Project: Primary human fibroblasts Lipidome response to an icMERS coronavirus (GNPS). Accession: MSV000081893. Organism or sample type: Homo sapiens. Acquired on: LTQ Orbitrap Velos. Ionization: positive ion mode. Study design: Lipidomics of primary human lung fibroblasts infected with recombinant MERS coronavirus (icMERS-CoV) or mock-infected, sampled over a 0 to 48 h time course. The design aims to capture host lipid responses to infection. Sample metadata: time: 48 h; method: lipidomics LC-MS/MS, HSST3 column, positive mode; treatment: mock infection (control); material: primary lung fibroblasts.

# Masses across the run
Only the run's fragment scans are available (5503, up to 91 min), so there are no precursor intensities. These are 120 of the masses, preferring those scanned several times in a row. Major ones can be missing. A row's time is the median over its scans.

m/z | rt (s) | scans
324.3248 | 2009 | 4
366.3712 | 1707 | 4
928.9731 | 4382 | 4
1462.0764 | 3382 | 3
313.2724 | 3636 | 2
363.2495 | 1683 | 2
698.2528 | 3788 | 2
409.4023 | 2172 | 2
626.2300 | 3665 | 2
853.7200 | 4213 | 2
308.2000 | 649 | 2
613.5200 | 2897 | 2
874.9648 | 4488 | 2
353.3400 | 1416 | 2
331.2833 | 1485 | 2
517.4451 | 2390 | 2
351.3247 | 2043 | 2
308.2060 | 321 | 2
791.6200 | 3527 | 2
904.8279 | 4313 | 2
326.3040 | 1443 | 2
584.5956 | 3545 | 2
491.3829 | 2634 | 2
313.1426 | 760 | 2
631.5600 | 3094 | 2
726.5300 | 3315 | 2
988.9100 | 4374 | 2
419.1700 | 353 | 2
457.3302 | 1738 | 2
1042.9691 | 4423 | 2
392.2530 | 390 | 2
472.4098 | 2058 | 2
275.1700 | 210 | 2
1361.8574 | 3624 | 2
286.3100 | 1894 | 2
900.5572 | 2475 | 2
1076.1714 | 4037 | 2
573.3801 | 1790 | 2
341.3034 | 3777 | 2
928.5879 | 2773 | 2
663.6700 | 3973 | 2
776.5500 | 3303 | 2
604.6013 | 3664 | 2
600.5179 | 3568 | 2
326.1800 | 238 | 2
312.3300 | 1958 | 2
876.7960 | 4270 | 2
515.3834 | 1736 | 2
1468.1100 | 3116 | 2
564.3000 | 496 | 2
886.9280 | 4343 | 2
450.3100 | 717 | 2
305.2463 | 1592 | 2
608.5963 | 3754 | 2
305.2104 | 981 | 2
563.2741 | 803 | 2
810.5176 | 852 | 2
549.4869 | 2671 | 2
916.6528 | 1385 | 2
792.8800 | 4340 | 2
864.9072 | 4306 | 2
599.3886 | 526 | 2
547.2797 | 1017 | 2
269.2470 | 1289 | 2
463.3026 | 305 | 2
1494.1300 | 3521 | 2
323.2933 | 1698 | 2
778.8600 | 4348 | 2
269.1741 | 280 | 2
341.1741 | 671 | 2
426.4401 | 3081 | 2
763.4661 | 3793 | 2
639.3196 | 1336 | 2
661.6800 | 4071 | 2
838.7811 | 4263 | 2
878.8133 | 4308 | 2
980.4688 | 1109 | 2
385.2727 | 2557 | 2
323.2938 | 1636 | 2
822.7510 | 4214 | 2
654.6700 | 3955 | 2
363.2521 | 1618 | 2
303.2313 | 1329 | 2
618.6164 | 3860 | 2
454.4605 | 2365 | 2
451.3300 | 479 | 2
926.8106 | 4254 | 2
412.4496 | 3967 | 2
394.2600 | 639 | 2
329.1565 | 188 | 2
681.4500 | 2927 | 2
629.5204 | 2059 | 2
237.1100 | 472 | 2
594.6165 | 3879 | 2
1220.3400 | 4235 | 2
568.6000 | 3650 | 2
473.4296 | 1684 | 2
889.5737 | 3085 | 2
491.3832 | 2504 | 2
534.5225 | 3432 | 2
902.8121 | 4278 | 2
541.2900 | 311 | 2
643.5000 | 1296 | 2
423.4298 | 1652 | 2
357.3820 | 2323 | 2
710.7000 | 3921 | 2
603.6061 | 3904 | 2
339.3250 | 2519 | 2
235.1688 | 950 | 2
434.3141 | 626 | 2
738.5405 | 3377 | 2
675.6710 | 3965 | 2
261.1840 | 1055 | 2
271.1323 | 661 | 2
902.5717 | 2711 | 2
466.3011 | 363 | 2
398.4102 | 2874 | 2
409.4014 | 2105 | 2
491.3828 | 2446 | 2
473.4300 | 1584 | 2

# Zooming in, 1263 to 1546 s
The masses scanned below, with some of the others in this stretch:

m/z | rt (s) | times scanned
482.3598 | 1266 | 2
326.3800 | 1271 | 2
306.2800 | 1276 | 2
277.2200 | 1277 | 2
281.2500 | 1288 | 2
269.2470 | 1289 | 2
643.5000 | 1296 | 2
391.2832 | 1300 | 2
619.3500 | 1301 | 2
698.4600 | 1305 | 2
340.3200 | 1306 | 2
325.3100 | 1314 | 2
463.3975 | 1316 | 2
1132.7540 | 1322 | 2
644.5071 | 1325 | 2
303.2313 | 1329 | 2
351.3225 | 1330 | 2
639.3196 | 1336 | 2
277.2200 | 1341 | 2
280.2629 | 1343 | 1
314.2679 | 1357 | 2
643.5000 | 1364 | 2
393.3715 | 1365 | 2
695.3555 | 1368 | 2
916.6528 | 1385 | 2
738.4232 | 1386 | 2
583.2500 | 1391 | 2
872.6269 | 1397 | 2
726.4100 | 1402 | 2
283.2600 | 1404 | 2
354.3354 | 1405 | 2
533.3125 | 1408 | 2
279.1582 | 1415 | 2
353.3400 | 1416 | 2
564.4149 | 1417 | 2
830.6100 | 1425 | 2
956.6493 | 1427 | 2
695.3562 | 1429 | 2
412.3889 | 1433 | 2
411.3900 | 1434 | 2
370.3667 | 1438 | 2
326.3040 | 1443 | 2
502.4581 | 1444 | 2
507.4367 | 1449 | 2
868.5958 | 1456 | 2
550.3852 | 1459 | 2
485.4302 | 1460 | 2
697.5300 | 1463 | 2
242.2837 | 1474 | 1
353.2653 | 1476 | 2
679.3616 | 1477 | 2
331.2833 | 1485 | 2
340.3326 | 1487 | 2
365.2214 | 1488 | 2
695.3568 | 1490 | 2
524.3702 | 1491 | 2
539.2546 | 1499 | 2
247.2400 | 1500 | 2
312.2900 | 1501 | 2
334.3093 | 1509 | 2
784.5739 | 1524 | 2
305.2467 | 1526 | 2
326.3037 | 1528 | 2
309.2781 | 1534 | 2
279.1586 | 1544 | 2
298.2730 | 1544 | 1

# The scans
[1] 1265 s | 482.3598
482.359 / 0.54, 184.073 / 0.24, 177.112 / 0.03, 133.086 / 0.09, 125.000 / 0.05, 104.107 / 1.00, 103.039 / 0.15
A weak lead: LPC O-16:0, C24H52NO6P, [M+H]+. Confidence 0.66.
Fragment ions: 103.039 C4H7O3+ | 104.107 C5H14NO+ | 125.000 C2H6O4P+ | 184.073 C5H15NO4P+ | 482.359 precursor

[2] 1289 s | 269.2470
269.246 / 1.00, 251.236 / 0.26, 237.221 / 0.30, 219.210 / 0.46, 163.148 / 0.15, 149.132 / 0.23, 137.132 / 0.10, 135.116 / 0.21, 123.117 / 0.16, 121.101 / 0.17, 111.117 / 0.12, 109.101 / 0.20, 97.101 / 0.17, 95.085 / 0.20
Ion C17H33O2+, likely [M+H]+ of C17H32O2; structure open. Confidence 0.71.
Fragment ions: 95.085 C7H11+ loss of C10H22O2 | 97.101 C7H13+ loss of C10H20O2 | 109.101 C8H13+ loss of C9H20O2 | 111.117 C8H15+ loss of C9H18O2 | 121.101 C9H13+ | 123.117 C9H15+ loss of C8H18O2 | 135.116 C10H15+ | 137.132 C10H17+ loss of C7H16O2 | 219.210 C16H27+ | 237.221 C16H29O+ loss of CH4O | 251.236 C17H31O+ loss of H2O | 269.246 precursor

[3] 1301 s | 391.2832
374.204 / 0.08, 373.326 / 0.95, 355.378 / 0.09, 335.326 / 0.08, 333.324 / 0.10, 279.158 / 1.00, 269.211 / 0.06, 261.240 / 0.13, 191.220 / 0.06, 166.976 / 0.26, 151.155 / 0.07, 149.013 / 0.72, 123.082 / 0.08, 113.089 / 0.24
Ion formula probably C24H39O4+. Some main peaks are unassigned, so the spectrum may be mixed.

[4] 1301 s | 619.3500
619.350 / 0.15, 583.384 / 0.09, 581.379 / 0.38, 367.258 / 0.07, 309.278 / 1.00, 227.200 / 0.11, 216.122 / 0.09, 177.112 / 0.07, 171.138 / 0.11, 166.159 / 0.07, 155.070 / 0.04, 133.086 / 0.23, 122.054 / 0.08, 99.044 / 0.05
Small ions: 166.159 C11H20N+, 99.044 C5H7O2+.

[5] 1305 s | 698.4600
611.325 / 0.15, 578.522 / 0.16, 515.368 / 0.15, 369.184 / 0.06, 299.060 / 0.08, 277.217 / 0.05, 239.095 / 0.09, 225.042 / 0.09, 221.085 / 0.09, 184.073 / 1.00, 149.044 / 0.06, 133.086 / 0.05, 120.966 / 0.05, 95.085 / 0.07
Small ions: 133.086 C6H13O3+, 95.085 C7H11+.

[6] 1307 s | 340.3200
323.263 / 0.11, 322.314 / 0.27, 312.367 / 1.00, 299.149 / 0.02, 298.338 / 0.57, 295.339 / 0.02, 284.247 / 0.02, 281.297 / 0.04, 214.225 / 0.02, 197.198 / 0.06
Ion formula probably C21H42NO2+. Some main peaks are unassigned, so the spectrum may be mixed.

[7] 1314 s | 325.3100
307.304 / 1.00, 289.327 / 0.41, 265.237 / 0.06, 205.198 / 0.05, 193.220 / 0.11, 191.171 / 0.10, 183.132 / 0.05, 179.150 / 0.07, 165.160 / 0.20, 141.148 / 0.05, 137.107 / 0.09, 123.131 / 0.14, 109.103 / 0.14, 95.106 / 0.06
Ion formula C21H41O2+; adduct and structure open. A better scan would help confirm this.

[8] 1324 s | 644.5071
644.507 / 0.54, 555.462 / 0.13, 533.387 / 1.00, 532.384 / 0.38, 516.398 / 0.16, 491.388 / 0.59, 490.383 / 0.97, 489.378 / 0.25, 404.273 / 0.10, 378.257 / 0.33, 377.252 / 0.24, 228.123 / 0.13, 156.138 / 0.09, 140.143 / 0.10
Small ions: 140.143 C9H18N+.

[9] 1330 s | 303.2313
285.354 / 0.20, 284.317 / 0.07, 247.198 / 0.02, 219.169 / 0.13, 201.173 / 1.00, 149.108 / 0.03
Ion formula C20H31O2+; adduct and structure open. A better scan would help confirm this. Some main peaks are unassigned, so the spectrum may be mixed.

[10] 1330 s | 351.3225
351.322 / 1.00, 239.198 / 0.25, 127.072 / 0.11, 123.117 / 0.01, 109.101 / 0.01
Ion C19H39N6+, likely [M+H]+ of C19H38N6; structure open. Confidence 0.80.
Candidates for C19H38N6 [M+H]+, with the chance of each: 18% CC(C)(C)CC(C)(C)Nc1nc(N)nc(NC(C)(C)CC(C)(C)C)n1 (in silico) | 82% something else
Fragment ions: 109.101 C8H13+ | 239.198 C11H23N6+ loss of C8H16 | 351.322 precursor

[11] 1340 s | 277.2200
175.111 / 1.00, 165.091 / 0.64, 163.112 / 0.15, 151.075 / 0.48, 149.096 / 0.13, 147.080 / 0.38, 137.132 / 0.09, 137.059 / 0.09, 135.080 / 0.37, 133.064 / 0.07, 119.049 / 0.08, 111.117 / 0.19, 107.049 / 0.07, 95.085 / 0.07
Not annotated.

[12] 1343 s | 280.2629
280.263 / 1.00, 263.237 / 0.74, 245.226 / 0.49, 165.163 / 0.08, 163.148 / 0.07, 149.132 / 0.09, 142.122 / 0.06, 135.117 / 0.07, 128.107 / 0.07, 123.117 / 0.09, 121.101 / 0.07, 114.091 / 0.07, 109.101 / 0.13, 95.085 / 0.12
Ion formula C18H34NO+; adduct and structure open. Confidence 1.00.
Fragment ions: 95.085 C7H11+ loss of C11H23NO | 109.101 C8H13+ loss of C10H21NO | 114.091 C6H12NO+ loss of C12H22 | 121.101 C9H13+ loss of C9H21NO | 123.117 C9H15+ loss of C9H19NO | 128.107 C7H14NO+ loss of C11H20 | 135.117 C10H15+ loss of C8H19NO | 142.122 C8H16NO+ loss of C10H18 | 149.132 C11H17+ loss of C7H17NO | 163.148 C12H19+ loss of C6H15NO | 165.163 C12H21+ loss of C6H13NO | 245.226 C18H29+ loss of H2O + NH3 | 263.237 C18H31O+ loss of NH3 | 280.263 precursor

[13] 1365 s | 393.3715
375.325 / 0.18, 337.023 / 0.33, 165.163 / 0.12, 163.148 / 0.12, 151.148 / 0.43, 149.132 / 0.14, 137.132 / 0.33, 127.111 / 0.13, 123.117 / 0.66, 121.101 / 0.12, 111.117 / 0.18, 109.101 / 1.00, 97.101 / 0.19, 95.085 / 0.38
Ion formula probably C26H49O2+. Confidence 0.56.
Fragment ions: 95.085 C7H11+ | 97.101 C7H13+ | 109.101 C8H13+ | 111.117 C8H15+ | 121.101 C9H13+ | 123.117 C9H15+ | 127.111 C8H15O+ | 137.132 C10H17+ | 149.132 C11H17+ | 151.148 C11H19+ | 163.148 C12H19+ | 165.163 C12H21+

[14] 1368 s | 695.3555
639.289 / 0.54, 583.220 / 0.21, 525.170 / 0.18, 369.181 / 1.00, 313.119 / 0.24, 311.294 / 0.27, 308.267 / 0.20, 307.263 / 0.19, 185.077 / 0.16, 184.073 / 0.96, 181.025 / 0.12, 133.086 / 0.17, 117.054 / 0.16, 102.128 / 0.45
Small ions: 133.086 C6H13O3+, 117.054 C5H9O3+, 102.128 C6H16N+.

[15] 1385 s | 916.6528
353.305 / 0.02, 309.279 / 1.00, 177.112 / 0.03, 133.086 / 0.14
[M+NH4]+ of C46H90O16; probably CCCCCCCCC=CCCCCCCCC(=O)OCCOCCOCCOCCOCCOCCOCCOCCOCCOCCOCCOCCOCCOCCO or a near isomer. Confidence 0.73.
Fragment ions: 133.086 C6H13O3+ | 309.279 C20H37O2+

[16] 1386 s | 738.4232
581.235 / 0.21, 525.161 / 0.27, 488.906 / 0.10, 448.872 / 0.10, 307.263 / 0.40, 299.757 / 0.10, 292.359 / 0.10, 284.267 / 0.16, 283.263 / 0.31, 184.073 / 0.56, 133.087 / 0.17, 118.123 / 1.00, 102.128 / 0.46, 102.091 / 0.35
Small ions: 118.123 C6H16NO+, 102.128 C6H16N+.

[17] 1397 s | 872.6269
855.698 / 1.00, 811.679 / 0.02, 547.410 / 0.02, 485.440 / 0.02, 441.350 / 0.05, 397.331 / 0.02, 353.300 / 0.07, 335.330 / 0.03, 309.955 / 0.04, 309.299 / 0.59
Ion formula C44H90NO15+; adduct and structure open. A better scan would help confirm this. Some main peaks are unassigned, so the spectrum may be mixed.

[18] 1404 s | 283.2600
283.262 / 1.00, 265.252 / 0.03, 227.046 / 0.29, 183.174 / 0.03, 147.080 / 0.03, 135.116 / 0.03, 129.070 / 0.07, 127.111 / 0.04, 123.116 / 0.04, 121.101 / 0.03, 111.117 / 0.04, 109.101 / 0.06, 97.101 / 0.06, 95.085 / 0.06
Ion C18H35O2+, likely [M+H]+ of C18H34O2; structure open.

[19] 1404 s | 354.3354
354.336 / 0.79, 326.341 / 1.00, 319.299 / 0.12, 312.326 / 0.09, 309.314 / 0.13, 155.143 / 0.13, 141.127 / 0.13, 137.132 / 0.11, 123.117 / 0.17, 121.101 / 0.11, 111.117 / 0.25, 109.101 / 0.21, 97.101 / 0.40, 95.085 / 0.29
Ion C22H44NO2+, likely [M+H]+ of C22H43NO2; structure open. Confidence 0.72.
Fragment ions: 95.085 C7H11+ | 97.101 C7H13+ | 109.101 C8H13+ | 111.117 C8H15+ | 121.101 C9H13+ | 123.117 C9H15+ | 137.132 C10H17+ | 141.127 C9H17O+ | 155.143 C10H19O+ loss of C12H25NO | 309.314 C21H41O+ loss of CH3NO | 312.326 C20H42NO+ loss of C2H2O | 319.299 C22H39O+ loss of H2O + NH3 | 326.341 C21H44NO+ loss of CO | 354.336 precursor

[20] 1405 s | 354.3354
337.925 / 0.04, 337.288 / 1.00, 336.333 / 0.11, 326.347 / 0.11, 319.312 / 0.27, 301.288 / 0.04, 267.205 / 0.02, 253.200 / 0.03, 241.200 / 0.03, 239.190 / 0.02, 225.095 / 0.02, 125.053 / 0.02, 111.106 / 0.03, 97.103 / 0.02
Ion formula probably C22H44NO2+. A better scan would help confirm this. Some main peaks are unassigned, so the spectrum may be mixed.

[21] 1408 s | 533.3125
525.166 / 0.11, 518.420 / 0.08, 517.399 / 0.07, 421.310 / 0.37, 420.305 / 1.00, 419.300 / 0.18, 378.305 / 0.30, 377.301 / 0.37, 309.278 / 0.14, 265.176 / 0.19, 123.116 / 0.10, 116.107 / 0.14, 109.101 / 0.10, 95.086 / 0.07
Small ions: 123.116 C9H15+, 116.107 C6H14NO+, 109.101 C8H13+, 95.086 C7H11+.

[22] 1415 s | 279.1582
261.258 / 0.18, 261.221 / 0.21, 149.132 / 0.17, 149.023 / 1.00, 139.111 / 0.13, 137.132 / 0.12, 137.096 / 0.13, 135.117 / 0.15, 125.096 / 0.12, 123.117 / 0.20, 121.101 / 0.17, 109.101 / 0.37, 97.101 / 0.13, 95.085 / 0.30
Ion C16H23O4+, likely [M+H]+ of C16H22O4; structure open. Confidence 0.94.
Candidates for C16H22O4 [M+H]+, with the chance of each: 20% Dibutyl phthalate, CCCCOC(=O)c1ccccc1C(=O)OCCCC | 11% Diisobutyl phthalate, CC(C)COC(=O)c1ccccc1C(=O)OCC(C)C | 6% MEHP, CCCCC(CC)COC(=O)c1ccccc1C(=O)O | 4% Octyl hydrogen phthalate, CCCCCCCCOC(=O)c1ccccc1C(=O)O | 59% something else
Fragment ions: 95.085 C7H11+ loss of C9H12O4 | 97.101 C7H13+ loss of C9H10O4 | 109.101 C8H13+ loss of C8H10O4 | 121.101 C9H13+ loss of C7H10O4 | 123.117 C9H15+ loss of C7H8O4 | 125.096 C8H13O+ loss of C8H10O3 | 135.117 C10H15+ loss of C6H8O4 | 137.096 C9H13O+ loss of C7H10O3 | 137.132 C10H17+ loss of C6H6O4 | 139.111 C9H15O+ loss of C7H8O3 | 149.023 C8H5O3+ loss of C8H18O | 149.132 C11H17+ loss of C5H6O4

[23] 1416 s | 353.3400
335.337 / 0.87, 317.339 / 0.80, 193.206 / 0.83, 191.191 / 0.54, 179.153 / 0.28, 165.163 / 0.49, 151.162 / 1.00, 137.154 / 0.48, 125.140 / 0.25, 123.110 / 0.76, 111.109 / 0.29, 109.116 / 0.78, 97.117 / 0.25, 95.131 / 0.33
Ion formula C23H45O2+; adduct and structure open. A better scan would help confirm this. Some main peaks are unassigned, so the spectrum may be mixed.

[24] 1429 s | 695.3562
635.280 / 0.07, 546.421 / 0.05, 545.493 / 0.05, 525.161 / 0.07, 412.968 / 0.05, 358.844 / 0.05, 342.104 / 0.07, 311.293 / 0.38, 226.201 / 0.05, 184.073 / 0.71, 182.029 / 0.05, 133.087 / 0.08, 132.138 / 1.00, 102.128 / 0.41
Small ions: 132.138 C7H18NO+, 102.128 C6H16N+.

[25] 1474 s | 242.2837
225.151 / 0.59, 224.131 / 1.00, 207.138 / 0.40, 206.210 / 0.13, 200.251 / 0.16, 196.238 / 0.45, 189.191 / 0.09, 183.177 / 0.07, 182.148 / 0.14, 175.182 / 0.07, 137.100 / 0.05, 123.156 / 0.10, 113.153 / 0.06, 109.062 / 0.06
Ion formula probably C16H36N+. Some main peaks are unassigned, so the spectrum may be mixed.

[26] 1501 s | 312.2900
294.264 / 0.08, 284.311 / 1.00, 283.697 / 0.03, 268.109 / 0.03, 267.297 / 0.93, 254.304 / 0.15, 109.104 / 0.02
Ion formula C19H38NO2+; adduct and structure open. A better scan would help confirm this. Some main peaks are unassigned, so the spectrum may be mixed.

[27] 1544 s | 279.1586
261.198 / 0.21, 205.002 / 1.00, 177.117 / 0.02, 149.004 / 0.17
Ion formula C16H23O4+; adduct and structure open. A better scan would help confirm this. Some main peaks are unassigned, so the spectrum may be mixed.

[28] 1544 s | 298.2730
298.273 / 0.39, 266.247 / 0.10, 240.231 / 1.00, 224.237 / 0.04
Ion C18H36NO2+, likely [M+H]+ of C18H35NO2; structure open. Confidence 0.71.
Fragment ions: 224.237 C15H30N+ loss of C3H6O2 | 240.231 C15H30NO+ loss of C3H6O | 266.247 C17H32NO+ loss of CH4O | 298.273 precursor

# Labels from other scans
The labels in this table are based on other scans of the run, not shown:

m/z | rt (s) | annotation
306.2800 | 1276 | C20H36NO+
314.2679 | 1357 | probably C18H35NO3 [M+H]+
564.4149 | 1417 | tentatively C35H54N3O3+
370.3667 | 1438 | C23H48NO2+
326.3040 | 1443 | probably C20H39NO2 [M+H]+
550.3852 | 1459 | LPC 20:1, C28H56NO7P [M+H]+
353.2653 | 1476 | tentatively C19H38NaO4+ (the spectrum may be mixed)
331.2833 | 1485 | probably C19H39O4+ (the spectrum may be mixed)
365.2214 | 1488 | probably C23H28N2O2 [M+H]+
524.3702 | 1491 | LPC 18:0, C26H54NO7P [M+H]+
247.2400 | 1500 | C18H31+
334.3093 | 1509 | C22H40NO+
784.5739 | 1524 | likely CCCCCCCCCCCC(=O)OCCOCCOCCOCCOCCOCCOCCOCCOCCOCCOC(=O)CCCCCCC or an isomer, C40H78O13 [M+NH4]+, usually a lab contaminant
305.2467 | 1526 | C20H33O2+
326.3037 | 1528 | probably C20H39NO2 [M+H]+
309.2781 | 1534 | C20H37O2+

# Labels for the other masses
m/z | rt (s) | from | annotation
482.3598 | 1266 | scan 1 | tentatively LPC O-16:0, C24H52NO6P [M+H]+
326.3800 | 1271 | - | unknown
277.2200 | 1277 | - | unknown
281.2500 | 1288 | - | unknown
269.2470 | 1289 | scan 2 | probably C17H32O2 [M+H]+
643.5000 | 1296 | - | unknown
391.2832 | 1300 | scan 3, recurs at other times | tentatively C24H39O4+ (the spectrum may be mixed) (perhaps background, or a peak's tail)
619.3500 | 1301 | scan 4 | unknown
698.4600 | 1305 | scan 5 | unknown
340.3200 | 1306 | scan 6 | tentatively C21H42NO2+ (the spectrum may be mixed)
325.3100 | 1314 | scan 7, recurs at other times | probably C21H41O2+ (perhaps background, or a peak's tail)
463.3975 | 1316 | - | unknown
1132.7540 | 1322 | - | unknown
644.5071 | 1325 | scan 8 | unknown
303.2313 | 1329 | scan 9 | probably C20H31O2+ (the spectrum may be mixed)
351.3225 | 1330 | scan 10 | probably C19H38N6 [M+H]+
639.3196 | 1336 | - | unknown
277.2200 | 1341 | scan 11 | unknown
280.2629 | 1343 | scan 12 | C18H34NO+
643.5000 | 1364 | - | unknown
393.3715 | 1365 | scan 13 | tentatively C26H49O2+
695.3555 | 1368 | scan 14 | unknown
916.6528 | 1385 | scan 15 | likely CCCCCCCCC=CCCCCCCCC(=O)OCCOCCOCCOCCOCCOCCOCCOCCOCCOCCOCCOCCOCCOCCO or an isomer, C46H90O16 [M+NH4]+, usually a lab contaminant
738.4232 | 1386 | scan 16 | unknown
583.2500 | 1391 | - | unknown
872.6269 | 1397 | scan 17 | probably C44H90NO15+ (the spectrum may be mixed)
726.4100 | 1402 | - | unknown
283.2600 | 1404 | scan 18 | probably C18H34O2 [M+H]+
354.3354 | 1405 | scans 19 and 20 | probably C22H43NO2 [M+H]+
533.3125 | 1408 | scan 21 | unknown
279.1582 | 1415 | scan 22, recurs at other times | probably C16H22O4 [M+H]+ (perhaps background, or a peak's tail)
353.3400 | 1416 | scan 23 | probably C23H45O2+ (the spectrum may be mixed)
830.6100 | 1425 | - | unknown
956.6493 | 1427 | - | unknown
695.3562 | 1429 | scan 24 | unknown
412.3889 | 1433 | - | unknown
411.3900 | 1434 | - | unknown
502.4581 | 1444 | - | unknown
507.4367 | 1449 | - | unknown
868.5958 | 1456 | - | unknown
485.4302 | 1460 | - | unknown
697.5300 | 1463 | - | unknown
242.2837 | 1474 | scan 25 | tentatively C16H36N+ (the spectrum may be mixed)
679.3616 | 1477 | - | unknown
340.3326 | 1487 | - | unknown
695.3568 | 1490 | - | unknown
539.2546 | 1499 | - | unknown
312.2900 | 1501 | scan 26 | probably C19H38NO2+ (the spectrum may be mixed)
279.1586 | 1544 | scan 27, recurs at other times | probably C16H23O4+ (the spectrum may be mixed) (perhaps background, or a peak's tail)
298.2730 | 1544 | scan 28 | probably C18H35NO2 [M+H]+